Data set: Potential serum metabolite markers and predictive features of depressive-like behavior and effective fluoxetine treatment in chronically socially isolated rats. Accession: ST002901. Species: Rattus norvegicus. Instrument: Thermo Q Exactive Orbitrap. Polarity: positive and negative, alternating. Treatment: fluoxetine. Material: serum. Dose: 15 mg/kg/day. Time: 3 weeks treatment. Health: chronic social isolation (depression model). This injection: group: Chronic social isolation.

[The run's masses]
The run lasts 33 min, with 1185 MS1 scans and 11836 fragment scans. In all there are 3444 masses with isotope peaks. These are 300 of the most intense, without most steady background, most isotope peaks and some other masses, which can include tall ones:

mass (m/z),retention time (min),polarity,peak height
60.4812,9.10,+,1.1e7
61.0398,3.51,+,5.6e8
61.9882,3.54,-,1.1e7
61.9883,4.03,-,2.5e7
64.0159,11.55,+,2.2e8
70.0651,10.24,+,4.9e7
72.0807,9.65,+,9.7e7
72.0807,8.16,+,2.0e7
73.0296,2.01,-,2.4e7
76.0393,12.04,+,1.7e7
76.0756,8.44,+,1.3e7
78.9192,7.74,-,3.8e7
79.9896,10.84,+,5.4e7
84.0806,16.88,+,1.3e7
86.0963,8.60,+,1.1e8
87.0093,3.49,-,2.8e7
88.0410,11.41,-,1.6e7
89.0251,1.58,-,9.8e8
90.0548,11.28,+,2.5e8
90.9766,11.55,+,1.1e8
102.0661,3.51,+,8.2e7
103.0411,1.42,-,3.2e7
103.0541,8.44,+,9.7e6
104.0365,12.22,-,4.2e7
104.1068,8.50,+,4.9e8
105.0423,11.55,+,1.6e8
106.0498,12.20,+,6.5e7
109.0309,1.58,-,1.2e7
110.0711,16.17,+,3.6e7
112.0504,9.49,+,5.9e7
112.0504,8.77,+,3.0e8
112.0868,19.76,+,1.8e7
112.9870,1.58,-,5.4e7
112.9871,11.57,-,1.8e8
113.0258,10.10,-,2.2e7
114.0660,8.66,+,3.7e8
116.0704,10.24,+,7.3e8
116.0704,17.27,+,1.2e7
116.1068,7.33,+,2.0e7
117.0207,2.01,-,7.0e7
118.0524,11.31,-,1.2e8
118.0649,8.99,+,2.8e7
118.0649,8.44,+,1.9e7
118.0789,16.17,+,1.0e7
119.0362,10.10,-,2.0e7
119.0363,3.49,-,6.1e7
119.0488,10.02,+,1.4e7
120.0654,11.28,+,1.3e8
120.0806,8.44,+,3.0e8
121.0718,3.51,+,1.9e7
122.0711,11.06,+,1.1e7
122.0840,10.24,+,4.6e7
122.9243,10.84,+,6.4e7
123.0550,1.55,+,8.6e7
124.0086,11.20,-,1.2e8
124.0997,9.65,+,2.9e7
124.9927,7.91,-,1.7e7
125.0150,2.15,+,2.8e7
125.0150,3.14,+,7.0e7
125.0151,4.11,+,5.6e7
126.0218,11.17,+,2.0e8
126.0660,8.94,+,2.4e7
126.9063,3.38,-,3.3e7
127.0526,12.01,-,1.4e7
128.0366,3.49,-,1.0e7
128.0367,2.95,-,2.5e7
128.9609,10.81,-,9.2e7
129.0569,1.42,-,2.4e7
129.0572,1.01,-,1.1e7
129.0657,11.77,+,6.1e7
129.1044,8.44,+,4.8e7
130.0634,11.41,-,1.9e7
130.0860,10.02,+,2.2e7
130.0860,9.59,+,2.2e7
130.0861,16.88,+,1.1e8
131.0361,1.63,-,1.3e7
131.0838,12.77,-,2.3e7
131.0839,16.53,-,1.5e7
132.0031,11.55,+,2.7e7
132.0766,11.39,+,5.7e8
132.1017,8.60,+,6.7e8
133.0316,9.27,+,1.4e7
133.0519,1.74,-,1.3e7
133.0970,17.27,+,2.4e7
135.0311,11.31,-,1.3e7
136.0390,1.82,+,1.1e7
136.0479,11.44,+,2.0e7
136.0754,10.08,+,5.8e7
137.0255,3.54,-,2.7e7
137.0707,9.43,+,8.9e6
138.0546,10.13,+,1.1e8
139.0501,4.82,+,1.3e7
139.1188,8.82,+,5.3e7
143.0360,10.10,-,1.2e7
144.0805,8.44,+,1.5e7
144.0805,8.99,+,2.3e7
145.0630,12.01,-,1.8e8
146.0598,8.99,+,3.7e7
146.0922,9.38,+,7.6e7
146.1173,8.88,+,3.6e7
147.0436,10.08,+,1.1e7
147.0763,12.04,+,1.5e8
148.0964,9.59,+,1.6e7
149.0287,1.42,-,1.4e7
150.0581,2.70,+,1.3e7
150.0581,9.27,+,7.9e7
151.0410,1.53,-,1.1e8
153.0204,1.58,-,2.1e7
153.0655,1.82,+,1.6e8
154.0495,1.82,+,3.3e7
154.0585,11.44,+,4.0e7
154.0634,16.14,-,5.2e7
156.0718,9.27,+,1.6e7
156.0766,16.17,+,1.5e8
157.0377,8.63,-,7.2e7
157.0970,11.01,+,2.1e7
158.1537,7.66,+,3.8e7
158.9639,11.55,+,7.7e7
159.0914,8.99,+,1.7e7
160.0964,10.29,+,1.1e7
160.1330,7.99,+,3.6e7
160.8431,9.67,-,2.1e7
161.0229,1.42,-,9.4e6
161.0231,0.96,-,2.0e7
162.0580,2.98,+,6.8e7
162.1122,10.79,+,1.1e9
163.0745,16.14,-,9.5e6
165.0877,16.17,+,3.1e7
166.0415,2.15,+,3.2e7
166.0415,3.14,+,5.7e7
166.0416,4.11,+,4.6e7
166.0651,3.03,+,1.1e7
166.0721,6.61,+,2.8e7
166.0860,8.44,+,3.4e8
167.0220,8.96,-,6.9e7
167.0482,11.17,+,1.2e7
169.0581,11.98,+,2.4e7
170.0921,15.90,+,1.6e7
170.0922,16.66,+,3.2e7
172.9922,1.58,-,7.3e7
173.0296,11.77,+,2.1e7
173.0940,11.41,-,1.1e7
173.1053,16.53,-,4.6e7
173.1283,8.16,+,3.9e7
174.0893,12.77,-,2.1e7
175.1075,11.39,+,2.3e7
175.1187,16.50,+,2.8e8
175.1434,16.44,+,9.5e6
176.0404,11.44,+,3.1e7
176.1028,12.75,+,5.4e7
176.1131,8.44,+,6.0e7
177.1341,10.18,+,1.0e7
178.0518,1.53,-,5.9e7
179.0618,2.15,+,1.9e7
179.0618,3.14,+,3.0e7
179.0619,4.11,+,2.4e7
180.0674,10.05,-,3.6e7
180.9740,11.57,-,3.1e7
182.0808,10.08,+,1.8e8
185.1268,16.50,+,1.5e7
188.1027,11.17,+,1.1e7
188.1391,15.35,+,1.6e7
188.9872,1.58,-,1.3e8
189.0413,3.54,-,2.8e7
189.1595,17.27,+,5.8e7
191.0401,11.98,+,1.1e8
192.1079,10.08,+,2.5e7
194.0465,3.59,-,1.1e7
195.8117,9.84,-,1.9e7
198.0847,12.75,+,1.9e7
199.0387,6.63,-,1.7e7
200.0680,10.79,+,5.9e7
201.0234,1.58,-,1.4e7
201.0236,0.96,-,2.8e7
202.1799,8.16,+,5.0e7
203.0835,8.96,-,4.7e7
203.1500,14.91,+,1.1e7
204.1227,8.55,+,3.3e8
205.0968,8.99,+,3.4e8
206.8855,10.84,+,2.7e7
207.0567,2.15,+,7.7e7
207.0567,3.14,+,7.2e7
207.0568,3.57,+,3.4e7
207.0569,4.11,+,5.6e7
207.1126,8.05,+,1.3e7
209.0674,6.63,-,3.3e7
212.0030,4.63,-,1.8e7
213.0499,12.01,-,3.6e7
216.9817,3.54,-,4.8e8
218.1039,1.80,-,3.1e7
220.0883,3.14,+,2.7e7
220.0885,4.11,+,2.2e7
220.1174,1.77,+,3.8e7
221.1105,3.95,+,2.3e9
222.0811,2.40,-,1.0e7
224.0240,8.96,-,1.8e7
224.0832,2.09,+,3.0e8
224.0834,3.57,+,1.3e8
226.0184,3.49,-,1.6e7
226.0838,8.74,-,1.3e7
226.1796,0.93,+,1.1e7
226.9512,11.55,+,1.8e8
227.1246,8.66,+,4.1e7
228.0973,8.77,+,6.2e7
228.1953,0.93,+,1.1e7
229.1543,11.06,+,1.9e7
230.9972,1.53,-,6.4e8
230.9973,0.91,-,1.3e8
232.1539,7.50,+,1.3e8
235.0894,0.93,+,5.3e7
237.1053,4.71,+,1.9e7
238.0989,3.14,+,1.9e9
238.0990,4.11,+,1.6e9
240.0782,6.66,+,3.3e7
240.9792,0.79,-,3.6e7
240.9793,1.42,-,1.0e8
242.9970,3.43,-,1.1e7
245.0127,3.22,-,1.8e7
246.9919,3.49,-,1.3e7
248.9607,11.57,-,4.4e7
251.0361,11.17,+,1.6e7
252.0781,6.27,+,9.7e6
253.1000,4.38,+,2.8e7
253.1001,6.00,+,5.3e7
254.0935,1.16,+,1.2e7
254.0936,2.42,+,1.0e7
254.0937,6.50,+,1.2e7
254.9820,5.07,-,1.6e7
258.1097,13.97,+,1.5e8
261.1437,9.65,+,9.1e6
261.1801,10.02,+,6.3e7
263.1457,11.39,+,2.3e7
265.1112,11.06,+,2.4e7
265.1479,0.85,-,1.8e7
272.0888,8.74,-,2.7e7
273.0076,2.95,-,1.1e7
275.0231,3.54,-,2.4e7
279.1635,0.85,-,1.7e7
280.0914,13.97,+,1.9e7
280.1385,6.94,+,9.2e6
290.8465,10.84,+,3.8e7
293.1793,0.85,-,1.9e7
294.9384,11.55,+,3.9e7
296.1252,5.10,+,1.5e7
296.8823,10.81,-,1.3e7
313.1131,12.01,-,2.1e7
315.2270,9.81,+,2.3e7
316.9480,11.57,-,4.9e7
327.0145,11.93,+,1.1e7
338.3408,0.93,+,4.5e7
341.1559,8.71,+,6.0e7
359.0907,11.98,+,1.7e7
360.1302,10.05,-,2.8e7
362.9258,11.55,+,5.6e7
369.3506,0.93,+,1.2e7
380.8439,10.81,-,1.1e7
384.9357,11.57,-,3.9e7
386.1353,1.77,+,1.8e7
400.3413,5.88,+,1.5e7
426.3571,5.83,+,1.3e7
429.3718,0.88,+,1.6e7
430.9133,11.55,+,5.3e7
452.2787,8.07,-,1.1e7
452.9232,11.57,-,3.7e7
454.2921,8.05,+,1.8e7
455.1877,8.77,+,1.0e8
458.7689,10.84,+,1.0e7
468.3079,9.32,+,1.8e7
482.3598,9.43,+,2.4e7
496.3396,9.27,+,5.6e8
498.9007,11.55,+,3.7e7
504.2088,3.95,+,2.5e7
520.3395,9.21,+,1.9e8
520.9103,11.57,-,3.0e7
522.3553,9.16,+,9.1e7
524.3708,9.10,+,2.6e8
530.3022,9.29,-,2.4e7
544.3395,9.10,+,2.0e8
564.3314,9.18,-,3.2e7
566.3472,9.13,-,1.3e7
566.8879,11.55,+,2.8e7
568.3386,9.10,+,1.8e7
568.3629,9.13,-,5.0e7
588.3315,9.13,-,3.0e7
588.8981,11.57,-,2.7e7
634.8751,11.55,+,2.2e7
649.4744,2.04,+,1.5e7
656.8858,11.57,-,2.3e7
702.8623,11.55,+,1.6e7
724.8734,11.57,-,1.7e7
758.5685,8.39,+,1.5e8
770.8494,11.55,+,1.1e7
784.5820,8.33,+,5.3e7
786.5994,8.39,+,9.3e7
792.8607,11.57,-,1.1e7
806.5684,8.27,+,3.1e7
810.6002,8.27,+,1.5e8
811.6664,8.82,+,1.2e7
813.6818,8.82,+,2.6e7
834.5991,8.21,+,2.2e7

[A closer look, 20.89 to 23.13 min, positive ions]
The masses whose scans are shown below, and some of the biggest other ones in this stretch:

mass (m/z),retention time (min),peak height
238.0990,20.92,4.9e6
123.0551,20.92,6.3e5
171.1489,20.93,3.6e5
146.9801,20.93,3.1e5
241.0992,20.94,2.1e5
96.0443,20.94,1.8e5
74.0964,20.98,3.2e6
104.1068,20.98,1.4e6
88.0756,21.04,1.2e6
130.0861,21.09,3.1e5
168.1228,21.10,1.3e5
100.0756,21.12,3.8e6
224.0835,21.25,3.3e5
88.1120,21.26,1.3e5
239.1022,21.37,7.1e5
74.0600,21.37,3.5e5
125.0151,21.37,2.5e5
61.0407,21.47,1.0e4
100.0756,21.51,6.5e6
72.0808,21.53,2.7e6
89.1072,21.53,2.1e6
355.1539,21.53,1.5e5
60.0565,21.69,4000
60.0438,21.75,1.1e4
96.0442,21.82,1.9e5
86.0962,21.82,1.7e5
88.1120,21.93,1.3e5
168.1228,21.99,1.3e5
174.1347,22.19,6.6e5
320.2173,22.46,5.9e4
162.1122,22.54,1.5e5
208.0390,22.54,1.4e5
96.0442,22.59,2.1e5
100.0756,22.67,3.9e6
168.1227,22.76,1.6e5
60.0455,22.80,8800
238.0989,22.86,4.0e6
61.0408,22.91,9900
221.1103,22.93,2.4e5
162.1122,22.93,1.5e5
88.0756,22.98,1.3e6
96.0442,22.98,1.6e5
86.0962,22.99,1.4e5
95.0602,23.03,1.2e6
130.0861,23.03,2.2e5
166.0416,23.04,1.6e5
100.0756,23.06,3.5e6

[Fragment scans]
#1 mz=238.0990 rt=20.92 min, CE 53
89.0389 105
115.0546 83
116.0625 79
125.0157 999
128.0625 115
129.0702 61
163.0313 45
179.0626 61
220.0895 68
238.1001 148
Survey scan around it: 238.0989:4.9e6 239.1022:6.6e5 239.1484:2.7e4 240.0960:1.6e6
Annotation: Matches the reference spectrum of Ketamine. Formula C13H16ClNO, ion [M+H]+, structure CNC1(c2ccccc2Cl)CCCCC1=O. Compound class: Benzenoids / Benzene and substituted derivatives.
Peaks:
- 238.1001 = C13H17ClNO+ precursor
- 163.0313 = C10H8Cl+ (C3H9NO lost)
- 129.0702 = C10H9+
- 128.0625 = C10H8+•
- 125.0157 = C7H6Cl+ chlorobenzyl
- 115.0546 = C9H7+
- 89.0389 = C7H5+

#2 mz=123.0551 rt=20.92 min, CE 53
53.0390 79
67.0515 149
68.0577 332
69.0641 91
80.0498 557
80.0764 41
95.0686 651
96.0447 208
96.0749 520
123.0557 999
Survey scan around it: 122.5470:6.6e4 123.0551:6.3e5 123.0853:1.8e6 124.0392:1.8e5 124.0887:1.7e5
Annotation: Ion formula C6H7N2O+; adduct and structure open. The spectrum may be mixed.

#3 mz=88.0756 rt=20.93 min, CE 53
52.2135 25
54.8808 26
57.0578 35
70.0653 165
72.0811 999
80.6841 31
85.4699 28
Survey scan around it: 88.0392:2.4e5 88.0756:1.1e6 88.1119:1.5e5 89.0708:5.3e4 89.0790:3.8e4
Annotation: C4H10NO+; most likely C4H9NO as [M+H]+. No structure assigned.

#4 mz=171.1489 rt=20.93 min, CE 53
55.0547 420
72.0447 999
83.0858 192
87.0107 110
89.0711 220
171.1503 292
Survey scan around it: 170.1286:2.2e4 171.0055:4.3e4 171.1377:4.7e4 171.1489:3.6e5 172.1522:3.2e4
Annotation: Tentatively 3-Cyclohexyl-1,1-dimethylurea, CN(C)C(=O)NC1CCCCC1 (C9H18N2O, [M+H]+).
Candidates for C9H18N2O [M+H]+, with the chance of each:
- 3-Cyclohexyl-1,1-dimethylurea, CN(C)C(=O)NC1CCCCC1, p=0.52
- not listed, p=0.48
Peaks:
- 171.1503 = C9H19N2O+ precursor
- 89.0711 = C3H9N2O+ (C6H10 lost)
- 83.0858 = C6H11+ (C3H8N2O lost)
- 72.0447 = C3H6NO+ (C6H13N lost)
- 55.0547 = C4H7+

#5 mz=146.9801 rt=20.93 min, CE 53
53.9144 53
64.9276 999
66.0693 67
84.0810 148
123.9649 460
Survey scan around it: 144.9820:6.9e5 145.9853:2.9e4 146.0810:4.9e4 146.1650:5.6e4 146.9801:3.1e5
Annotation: Likely inorganic or metal-containing ion.

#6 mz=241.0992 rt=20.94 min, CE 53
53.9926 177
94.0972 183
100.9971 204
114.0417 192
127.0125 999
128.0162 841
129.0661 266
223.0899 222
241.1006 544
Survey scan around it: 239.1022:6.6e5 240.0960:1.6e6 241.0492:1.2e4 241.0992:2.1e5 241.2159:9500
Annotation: Losses from the precursor: H2O to 223.0899.

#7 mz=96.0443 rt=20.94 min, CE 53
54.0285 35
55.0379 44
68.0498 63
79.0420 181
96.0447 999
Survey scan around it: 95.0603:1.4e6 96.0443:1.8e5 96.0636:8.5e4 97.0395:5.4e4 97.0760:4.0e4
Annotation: Ion formula C5H6NO+; adduct and structure open. May be an in-source fragment.
Peaks:
- 96.0447 = C5H6NO+ precursor
- 79.0420 = C5H5N+•
- 68.0498 = C4H6N+ (CO lost)

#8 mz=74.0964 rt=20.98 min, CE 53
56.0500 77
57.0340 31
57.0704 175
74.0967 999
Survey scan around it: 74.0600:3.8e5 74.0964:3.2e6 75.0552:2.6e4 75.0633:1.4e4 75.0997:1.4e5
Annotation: Ion formula C4H12N+; adduct and structure open. Class: Organonitrogen compounds.
Peaks:
- 74.0967 = C4H12N+ precursor
- 57.0704 = C4H9+ (NH3 lost)

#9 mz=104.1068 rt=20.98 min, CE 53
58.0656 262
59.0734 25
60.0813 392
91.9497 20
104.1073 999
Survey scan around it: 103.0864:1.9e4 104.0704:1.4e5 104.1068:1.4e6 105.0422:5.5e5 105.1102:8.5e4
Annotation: [M]+ of C5H14NO: Choline, C[N+](C)(C)CCO. Class: Organonitrogen compounds.
Candidates for C5H14NO [M]+, with the chance of each:
- Choline, C[N+](C)(C)CCO, p=0.92
- not listed, p=0.08
Peaks:
- 104.1073 = C5H14NO+ precursor
- 60.0813 = C3H10N+ protonated trimethylamine
- 58.0656 = C3H8N+ dimethyliminium

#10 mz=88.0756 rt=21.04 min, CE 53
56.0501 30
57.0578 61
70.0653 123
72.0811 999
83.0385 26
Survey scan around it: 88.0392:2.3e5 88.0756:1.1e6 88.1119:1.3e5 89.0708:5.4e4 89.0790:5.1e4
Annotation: C4H10NO+; most likely C4H9NO as [M+H]+. No structure assigned.

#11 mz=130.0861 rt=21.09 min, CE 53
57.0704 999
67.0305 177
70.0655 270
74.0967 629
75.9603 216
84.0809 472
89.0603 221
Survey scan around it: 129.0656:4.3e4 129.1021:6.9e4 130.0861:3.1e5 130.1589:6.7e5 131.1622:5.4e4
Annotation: C6H12NO2+; most likely C6H11NO2 as [M+H]+. No structure assigned.
Candidates for C6H11NO2 [M+H]+, with the chance of each:
- 2-iminohexanoic acid, CCCCC(=N)C(=O)O, p=0.04
- 2-imino-3-methylpentanoic acid, CCC(C)C(=N)C(=O)O, p=0.04
- Pipecolic acid, O=C(O)C1CCCCN1, p=0.03
- not listed, p=0.89
Peaks:
- 89.0603 = C4H9O2+ (C2H3N lost)
- 84.0809 = C5H10N+ (CH2O2 lost)
- 74.0967 = C4H12N+ (C2O2 lost)
- 70.0655 = C4H8N+ (C2H4O2 lost)
- 57.0704 = C4H9+ (C2H3NO2 lost)

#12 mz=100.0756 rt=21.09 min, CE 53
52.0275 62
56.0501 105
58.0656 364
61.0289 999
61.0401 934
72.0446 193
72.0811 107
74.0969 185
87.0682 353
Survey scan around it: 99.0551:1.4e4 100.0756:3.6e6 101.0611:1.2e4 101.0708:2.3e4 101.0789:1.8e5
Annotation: Ion formula C5H10NO+; adduct and structure open. Much of the strong signal is not assigned to this ion.

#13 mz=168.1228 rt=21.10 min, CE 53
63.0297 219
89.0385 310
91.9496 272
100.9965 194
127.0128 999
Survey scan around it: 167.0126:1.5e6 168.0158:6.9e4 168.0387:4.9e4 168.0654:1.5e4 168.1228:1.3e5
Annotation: Tentative composition C6H18NO4+. Much of the strong signal is not assigned to this ion. The spectrum may be mixed.

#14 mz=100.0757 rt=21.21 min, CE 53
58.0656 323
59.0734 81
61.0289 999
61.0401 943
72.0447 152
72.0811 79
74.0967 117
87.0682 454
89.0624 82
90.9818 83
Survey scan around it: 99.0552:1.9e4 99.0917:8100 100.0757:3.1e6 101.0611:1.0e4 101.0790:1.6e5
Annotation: Ion formula C5H10NO+; adduct and structure open. Much of the strong signal is not assigned to this ion.

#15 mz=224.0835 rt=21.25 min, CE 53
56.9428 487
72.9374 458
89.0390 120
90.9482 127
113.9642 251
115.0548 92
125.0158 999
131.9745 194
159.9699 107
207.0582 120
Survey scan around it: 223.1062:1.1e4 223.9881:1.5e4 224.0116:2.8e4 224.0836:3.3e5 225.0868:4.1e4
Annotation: Ion formula C12H15ClNO+; adduct and structure open. Much of the strong signal is not assigned to this ion.

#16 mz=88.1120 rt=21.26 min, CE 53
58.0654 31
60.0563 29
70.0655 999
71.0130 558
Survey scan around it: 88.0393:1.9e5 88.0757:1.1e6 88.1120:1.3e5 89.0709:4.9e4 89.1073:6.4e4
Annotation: Ion formula C5H14N+; adduct and structure open. The spectrum may be mixed.

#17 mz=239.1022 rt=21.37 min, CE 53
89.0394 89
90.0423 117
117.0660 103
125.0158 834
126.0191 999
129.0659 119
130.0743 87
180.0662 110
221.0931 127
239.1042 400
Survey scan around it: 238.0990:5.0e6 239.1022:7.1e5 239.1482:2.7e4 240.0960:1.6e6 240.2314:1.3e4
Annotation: Ion formula C13H17ClNO+; adduct and structure open. What was isolated is the M+1 isotope of that ion.

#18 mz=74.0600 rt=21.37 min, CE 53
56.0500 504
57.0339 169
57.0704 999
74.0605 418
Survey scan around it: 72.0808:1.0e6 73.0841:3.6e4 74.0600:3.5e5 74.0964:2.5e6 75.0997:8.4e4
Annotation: C3H8NO+; most likely C3H7NO as [M+H]+. No structure assigned. The spectrum may be mixed.

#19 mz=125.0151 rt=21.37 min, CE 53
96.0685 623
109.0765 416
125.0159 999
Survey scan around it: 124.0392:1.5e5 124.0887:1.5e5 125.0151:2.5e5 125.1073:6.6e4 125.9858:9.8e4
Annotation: Tentative composition C7H6Cl+. This scan alone may not settle the call.

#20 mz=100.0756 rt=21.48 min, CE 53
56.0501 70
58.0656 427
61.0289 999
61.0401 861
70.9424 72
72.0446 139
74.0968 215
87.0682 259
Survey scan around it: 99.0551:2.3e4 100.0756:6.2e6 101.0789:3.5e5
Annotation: Ion formula C5H10NO+; adduct and structure open. Much of the strong signal is not assigned to this ion.

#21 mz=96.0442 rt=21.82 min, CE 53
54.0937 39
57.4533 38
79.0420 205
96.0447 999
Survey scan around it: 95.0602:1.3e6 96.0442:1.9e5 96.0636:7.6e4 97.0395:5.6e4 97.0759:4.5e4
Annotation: C5H6NO+; most likely C5H5NO as [M+H]+. No structure assigned. This scan alone may not settle the call.
Candidates for C5H5NO [M+H]+, with the chance of each:
- Pyridine-N-oxide, [O-][n+]1ccccc1, p=0.48
- N-cyclopenta-2,4-dien-1-ylidenehydroxylamine, ON=C1C=CC=C1, p=0.09
- not listed, p=0.43
Peaks:
- 96.0447 = C5H6NO+ precursor
- 79.0420 = C5H5N+•

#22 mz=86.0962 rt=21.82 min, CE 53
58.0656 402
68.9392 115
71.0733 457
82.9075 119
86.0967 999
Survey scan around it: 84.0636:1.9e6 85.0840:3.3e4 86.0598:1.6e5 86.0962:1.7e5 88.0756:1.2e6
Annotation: C5H12N+; most likely C5H11N as [M+H]+. No structure assigned. Class: Organonitrogen compounds. The spectrum may be mixed.
Candidates, with the chance of each:
- n,n,n-trimethylethenaminium, C=C[N+](C)(C)C as [M]+, p=0.12
- 1-ethyl-2-methylaziridine, CCN1CC1C as [M+H]+, p=0.04
- 1-ethyl-1-methylaziridin-1-ium, CC[N+]1(C)CC1 as [M]+, p=0.04
- not listed, p=0.80
Peaks:
- 86.0967 = C5H12N+ precursor
- 58.0656 = C3H8N+ (C2H4 lost)

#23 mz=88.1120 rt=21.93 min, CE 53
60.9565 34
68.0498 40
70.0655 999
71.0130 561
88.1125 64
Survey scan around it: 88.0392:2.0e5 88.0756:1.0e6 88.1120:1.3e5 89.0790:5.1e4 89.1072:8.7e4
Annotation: Ion formula C5H14N+; adduct and structure open. The spectrum may be mixed.

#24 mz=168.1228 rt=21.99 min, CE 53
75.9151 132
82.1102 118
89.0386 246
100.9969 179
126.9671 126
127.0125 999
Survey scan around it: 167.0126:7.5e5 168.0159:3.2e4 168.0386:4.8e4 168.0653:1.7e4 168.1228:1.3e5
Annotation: Tentative composition C6H18NO4+. Much of the strong signal is not assigned to this ion.

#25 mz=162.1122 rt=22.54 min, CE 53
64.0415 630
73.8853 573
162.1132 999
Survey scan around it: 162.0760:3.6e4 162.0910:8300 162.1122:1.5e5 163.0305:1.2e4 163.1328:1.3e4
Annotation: Tentative composition C7H16NO3+. This scan alone may not settle the call.

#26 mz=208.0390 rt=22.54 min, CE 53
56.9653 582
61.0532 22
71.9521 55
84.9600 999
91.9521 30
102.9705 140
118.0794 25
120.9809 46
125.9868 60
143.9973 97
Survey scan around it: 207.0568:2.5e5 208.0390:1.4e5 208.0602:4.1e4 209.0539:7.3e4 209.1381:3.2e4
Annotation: Likely inorganic or metal-containing ion.

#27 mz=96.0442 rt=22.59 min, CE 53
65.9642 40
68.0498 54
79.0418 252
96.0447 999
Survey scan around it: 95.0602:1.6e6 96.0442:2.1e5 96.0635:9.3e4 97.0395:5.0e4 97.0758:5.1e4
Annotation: C5H6NO+; most likely C5H5NO as [M+H]+. No structure assigned.
Candidates for C5H5NO [M+H]+, with the chance of each:
- Pyridine-N-oxide, [O-][n+]1ccccc1, p=0.41
- [O-]C1C=CC=[N+]=C1, p=0.05
- not listed, p=0.54
Peaks:
- 96.0447 = C5H6NO+ precursor
- 79.0418 = C5H5N+•
- 68.0498 = C4H6N+ (CO lost)

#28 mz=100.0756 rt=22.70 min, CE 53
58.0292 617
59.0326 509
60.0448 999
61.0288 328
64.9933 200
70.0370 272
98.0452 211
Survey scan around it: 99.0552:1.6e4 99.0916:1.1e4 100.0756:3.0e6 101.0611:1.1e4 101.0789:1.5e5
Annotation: Ion formula C5H10NO+; adduct and structure open.
Peaks:
- 60.0448 = C2H6NO+ (C3H4 lost)
- 58.0292 = C2H4NO+ (C3H6 lost)

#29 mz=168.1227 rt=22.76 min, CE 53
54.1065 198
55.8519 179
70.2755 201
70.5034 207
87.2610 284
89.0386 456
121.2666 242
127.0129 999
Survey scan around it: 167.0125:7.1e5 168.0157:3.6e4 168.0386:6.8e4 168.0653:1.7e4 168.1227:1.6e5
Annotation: Tentative composition C6H18NO4+. Much of the strong signal is not assigned to this ion.

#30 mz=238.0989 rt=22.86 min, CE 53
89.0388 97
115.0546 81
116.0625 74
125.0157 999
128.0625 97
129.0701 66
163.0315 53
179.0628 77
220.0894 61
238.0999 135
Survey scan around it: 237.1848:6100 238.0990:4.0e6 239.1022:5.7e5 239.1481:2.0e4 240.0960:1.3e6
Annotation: C13H16ClNO, seen as [M+H]+. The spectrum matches Ketamine, CNC1(c2ccccc2Cl)CCCCC1=O (MSI level 2). Belongs to Benzenoids > Benzene and substituted derivatives.
Peaks:
- 238.0999 = C13H17ClNO+ precursor
- 163.0315 = C10H8Cl+ (C3H9NO lost)
- 129.0701 = C10H9+
- 125.0157 = C7H6Cl+ chlorobenzyl
- 115.0546 = C9H7+
- 89.0388 = C7H5+

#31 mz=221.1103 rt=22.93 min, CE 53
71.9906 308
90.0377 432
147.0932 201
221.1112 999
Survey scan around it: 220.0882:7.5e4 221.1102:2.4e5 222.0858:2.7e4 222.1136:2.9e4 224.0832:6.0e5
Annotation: [M+H]+ of C12H16N2S: Xylazine, Cc1cccc(C)c1NC1=NCCCS1. Class: Benzene and substituted derivatives.
Candidates for C12H16N2S [M+H]+, with the chance of each:
- Xylazine, Cc1cccc(C)c1NC1=NCCCS1, p=0.90
- not listed, p=0.10
Peaks:
- 221.1112 = C12H17N2S+ precursor
- 147.0932 = C9H11N2+ (C3H6S lost)
- 90.0377 = C3H8NS+
- 71.9906 = C2H2NS+

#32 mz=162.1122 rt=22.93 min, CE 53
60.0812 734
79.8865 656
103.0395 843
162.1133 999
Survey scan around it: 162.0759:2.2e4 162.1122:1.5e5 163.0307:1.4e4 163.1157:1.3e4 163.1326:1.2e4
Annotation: Ion formula C7H16NO3+; adduct and structure open.
Peaks:
- 162.1133 = C7H16NO3+ precursor
- 103.0395 = C4H7O3+ (C3H9N lost)
- 60.0812 = C3H10N+

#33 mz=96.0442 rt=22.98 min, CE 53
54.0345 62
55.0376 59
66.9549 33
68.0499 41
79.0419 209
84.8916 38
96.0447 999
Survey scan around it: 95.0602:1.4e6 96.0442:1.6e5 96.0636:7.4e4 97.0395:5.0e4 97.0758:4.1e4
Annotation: Ion formula C5H6NO+; adduct and structure open. May be an in-source fragment.
Peaks:
- 96.0447 = C5H6NO+ precursor
- 79.0419 = C5H5N+•
- 68.0499 = C4H6N+ (CO lost)
- 54.0345 = C3H4N+ (C2H2O lost)

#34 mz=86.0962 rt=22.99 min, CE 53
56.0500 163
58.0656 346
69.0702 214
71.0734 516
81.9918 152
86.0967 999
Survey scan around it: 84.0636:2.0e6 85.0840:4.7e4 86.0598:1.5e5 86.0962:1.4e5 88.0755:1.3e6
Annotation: Ion formula C5H12N+; adduct and structure open.
Peaks:
- 86.0967 = C5H12N+ precursor
- 69.0702 = C5H9+ (NH3 lost)
- 58.0656 = C3H8N+ (C2H4 lost)
- 56.0500 = C3H6N+ (C2H6 lost)

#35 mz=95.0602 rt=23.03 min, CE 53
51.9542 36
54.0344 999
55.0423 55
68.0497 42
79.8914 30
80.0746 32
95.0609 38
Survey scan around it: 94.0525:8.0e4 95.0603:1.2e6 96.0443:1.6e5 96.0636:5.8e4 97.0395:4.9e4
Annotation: Ion formula C5H7N2+; adduct and structure open.
Peaks:
- 95.0609 = C5H7N2+ precursor
- 68.0497 = C4H6N+ (HCN lost)
- 54.0344 = C3H4N+ (C2H3N lost)

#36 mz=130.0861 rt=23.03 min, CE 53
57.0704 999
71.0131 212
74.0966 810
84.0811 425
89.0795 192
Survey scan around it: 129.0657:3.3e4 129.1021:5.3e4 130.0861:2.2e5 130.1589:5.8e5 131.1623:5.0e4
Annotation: Ion formula C6H12NO2+; adduct and structure open.
Peaks:
- 84.0811 = C5H10N+ (CH2O2 lost)
- 74.0966 = C4H12N+ (C2O2 lost)
- 71.0131 = C3H3O2+ (C3H9N lost)
- 57.0704 = C4H9+ (C2H3NO2 lost)

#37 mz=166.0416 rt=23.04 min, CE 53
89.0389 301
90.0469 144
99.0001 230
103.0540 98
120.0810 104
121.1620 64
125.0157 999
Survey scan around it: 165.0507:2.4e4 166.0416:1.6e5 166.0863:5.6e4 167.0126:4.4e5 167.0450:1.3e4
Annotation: Ion formula C9H9ClN+; adduct and structure open. Class: Benzene and substituted derivatives.
Peaks:
- 125.0157 = C7H6Cl+ (C2H3N lost)
- 103.0540 = C8H7+ (CH2ClN lost)
- 99.0001 = C5H4Cl+ (C4H5N lost)
- 90.0469 = C7H6+•
- 89.0389 = C7H5+ (C2H4ClN lost)

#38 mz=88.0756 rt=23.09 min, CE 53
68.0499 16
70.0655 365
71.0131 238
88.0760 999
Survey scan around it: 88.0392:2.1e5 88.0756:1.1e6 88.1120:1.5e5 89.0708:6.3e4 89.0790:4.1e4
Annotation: C4H10NO+; most likely C4H9NO as [M+H]+. No structure assigned.
Candidates for C4H9NO [M+H]+, with the chance of each:
- 2-(1-Aziridinyl)ethanol, OCCN1CC1, p=0.17
- pyrrolidin-3-ol, OC1CCNC1, p=0.06
- Morpholine, C1COCCN1, p=0.06
- 3-aminobutan-2-one, CC(=O)C(C)N, p=0.04
- not listed, p=0.67
Peaks:
- 88.0760 = C4H10NO+ precursor
- 70.0655 = C4H8N+ (H2O lost)

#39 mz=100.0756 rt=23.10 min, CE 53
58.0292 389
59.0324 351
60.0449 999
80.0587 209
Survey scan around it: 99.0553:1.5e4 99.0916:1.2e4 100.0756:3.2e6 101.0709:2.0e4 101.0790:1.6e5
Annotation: Ion formula C5H10NO+; adduct and structure open.
Peaks:
- 60.0449 = C2H6NO+ (C3H4 lost)
- 58.0292 = C2H4NO+ (C3H6 lost)

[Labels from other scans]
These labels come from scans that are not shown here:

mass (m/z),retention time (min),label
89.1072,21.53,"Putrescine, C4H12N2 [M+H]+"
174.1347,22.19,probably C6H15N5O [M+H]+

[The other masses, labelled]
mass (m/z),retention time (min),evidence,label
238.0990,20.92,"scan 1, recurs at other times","putatively Ketamine, C13H16ClNO [M+H]+ (perhaps background, or a peak's tail)"
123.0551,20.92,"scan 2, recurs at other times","probably C6H7N2O+ (the spectrum may be mixed) (perhaps background, or a peak's tail)"
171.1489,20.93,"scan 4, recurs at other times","tentatively 3-Cyclohexyl-1,1-dimethylurea, C9H18N2O [M+H]+ (perhaps background, or a peak's tail)"
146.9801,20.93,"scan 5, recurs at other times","probably an inorganic or metal-containing ion (perhaps background, or a peak's tail)"
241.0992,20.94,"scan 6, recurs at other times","unknown (perhaps background, or a peak's tail)"
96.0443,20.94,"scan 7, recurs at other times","C5H6NO+ (perhaps background, or a peak's tail)"
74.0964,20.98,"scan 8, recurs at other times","C4H12N+ (perhaps background, or a peak's tail)"
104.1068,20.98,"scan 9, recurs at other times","Choline, C5H14NO [M]+ (perhaps background, or a peak's tail)"
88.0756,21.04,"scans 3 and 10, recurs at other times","probably C4H9NO [M+H]+ (perhaps background, or a peak's tail)"
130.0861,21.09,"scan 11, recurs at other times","probably C6H11NO2 [M+H]+ (perhaps background, or a peak's tail)"
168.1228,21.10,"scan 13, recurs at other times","tentatively C6H18NO4+ (the spectrum may be mixed) (perhaps background, or a peak's tail)"
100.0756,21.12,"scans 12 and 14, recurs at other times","probably C5H10NO+ (the spectrum may be mixed) (perhaps background, or a peak's tail)"
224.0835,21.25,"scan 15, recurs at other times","probably C12H15ClNO+ (the spectrum may be mixed) (perhaps background, or a peak's tail)"
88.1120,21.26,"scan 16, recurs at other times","probably C5H14N+ (the spectrum may be mixed) (perhaps background, or a peak's tail)"
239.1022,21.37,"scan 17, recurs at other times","perhaps an isotope peak of C13H17ClNO+ (perhaps background, or a peak's tail)"
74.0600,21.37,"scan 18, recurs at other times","probably C3H7NO [M+H]+ (the spectrum may be mixed) (perhaps background, or a peak's tail)"
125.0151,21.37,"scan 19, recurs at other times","tentatively C7H6Cl+ (perhaps background, or a peak's tail)"
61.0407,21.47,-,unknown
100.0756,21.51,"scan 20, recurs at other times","probably C5H10NO+ (the spectrum may be mixed) (perhaps background, or a peak's tail)"
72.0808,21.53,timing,probably [M+H-NH3]+ of the molecule that gives 89.1072 (Putrescine)
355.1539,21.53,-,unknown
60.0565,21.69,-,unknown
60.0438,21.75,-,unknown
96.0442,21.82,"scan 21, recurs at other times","probably C5H5NO [M+H]+ (perhaps background, or a peak's tail)"
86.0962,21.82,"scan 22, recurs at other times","probably C5H11N [M+H]+ (the spectrum may be mixed) (perhaps background, or a peak's tail)"
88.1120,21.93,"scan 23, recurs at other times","probably C5H14N+ (the spectrum may be mixed) (perhaps background, or a peak's tail)"
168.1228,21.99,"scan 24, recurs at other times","tentatively C6H18NO4+ (the spectrum may be mixed) (perhaps background, or a peak's tail)"
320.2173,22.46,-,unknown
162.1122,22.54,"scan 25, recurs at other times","tentatively C7H16NO3+ (perhaps background, or a peak's tail)"
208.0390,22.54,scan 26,probably an inorganic or metal-containing ion
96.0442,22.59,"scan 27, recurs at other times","probably C5H5NO [M+H]+ (perhaps background, or a peak's tail)"
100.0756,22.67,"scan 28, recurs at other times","C5H10NO+ (perhaps background, or a peak's tail)"
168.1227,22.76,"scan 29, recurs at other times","tentatively C6H18NO4+ (the spectrum may be mixed) (perhaps background, or a peak's tail)"
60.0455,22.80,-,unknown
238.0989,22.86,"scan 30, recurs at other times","putatively Ketamine, C13H16ClNO [M+H]+ (perhaps background, or a peak's tail)"
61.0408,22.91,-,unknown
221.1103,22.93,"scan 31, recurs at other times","Xylazine, C12H16N2S [M+H]+ (perhaps background, or a peak's tail)"
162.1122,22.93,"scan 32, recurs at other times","C7H16NO3+ (perhaps background, or a peak's tail)"
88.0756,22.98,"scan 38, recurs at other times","probably C4H9NO [M+H]+ (perhaps background, or a peak's tail)"
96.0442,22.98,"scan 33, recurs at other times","C5H6NO+ (perhaps background, or a peak's tail)"
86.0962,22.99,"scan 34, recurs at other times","C5H12N+ (perhaps background, or a peak's tail)"
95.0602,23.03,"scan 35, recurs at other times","C5H7N2+ (perhaps background, or a peak's tail)"
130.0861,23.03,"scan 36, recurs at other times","C6H12NO2+ (perhaps background, or a peak's tail)"
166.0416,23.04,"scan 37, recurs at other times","C9H9ClN+ (perhaps background, or a peak's tail)"
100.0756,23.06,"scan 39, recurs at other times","C5H10NO+ (perhaps background, or a peak's tail)"

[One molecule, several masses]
- At 21.53 min, 2 masses probably come from one molecule, Putrescine (C4H12N2): 89.1072 [M+H]+ and 72.0808 [M+H-NH3]+.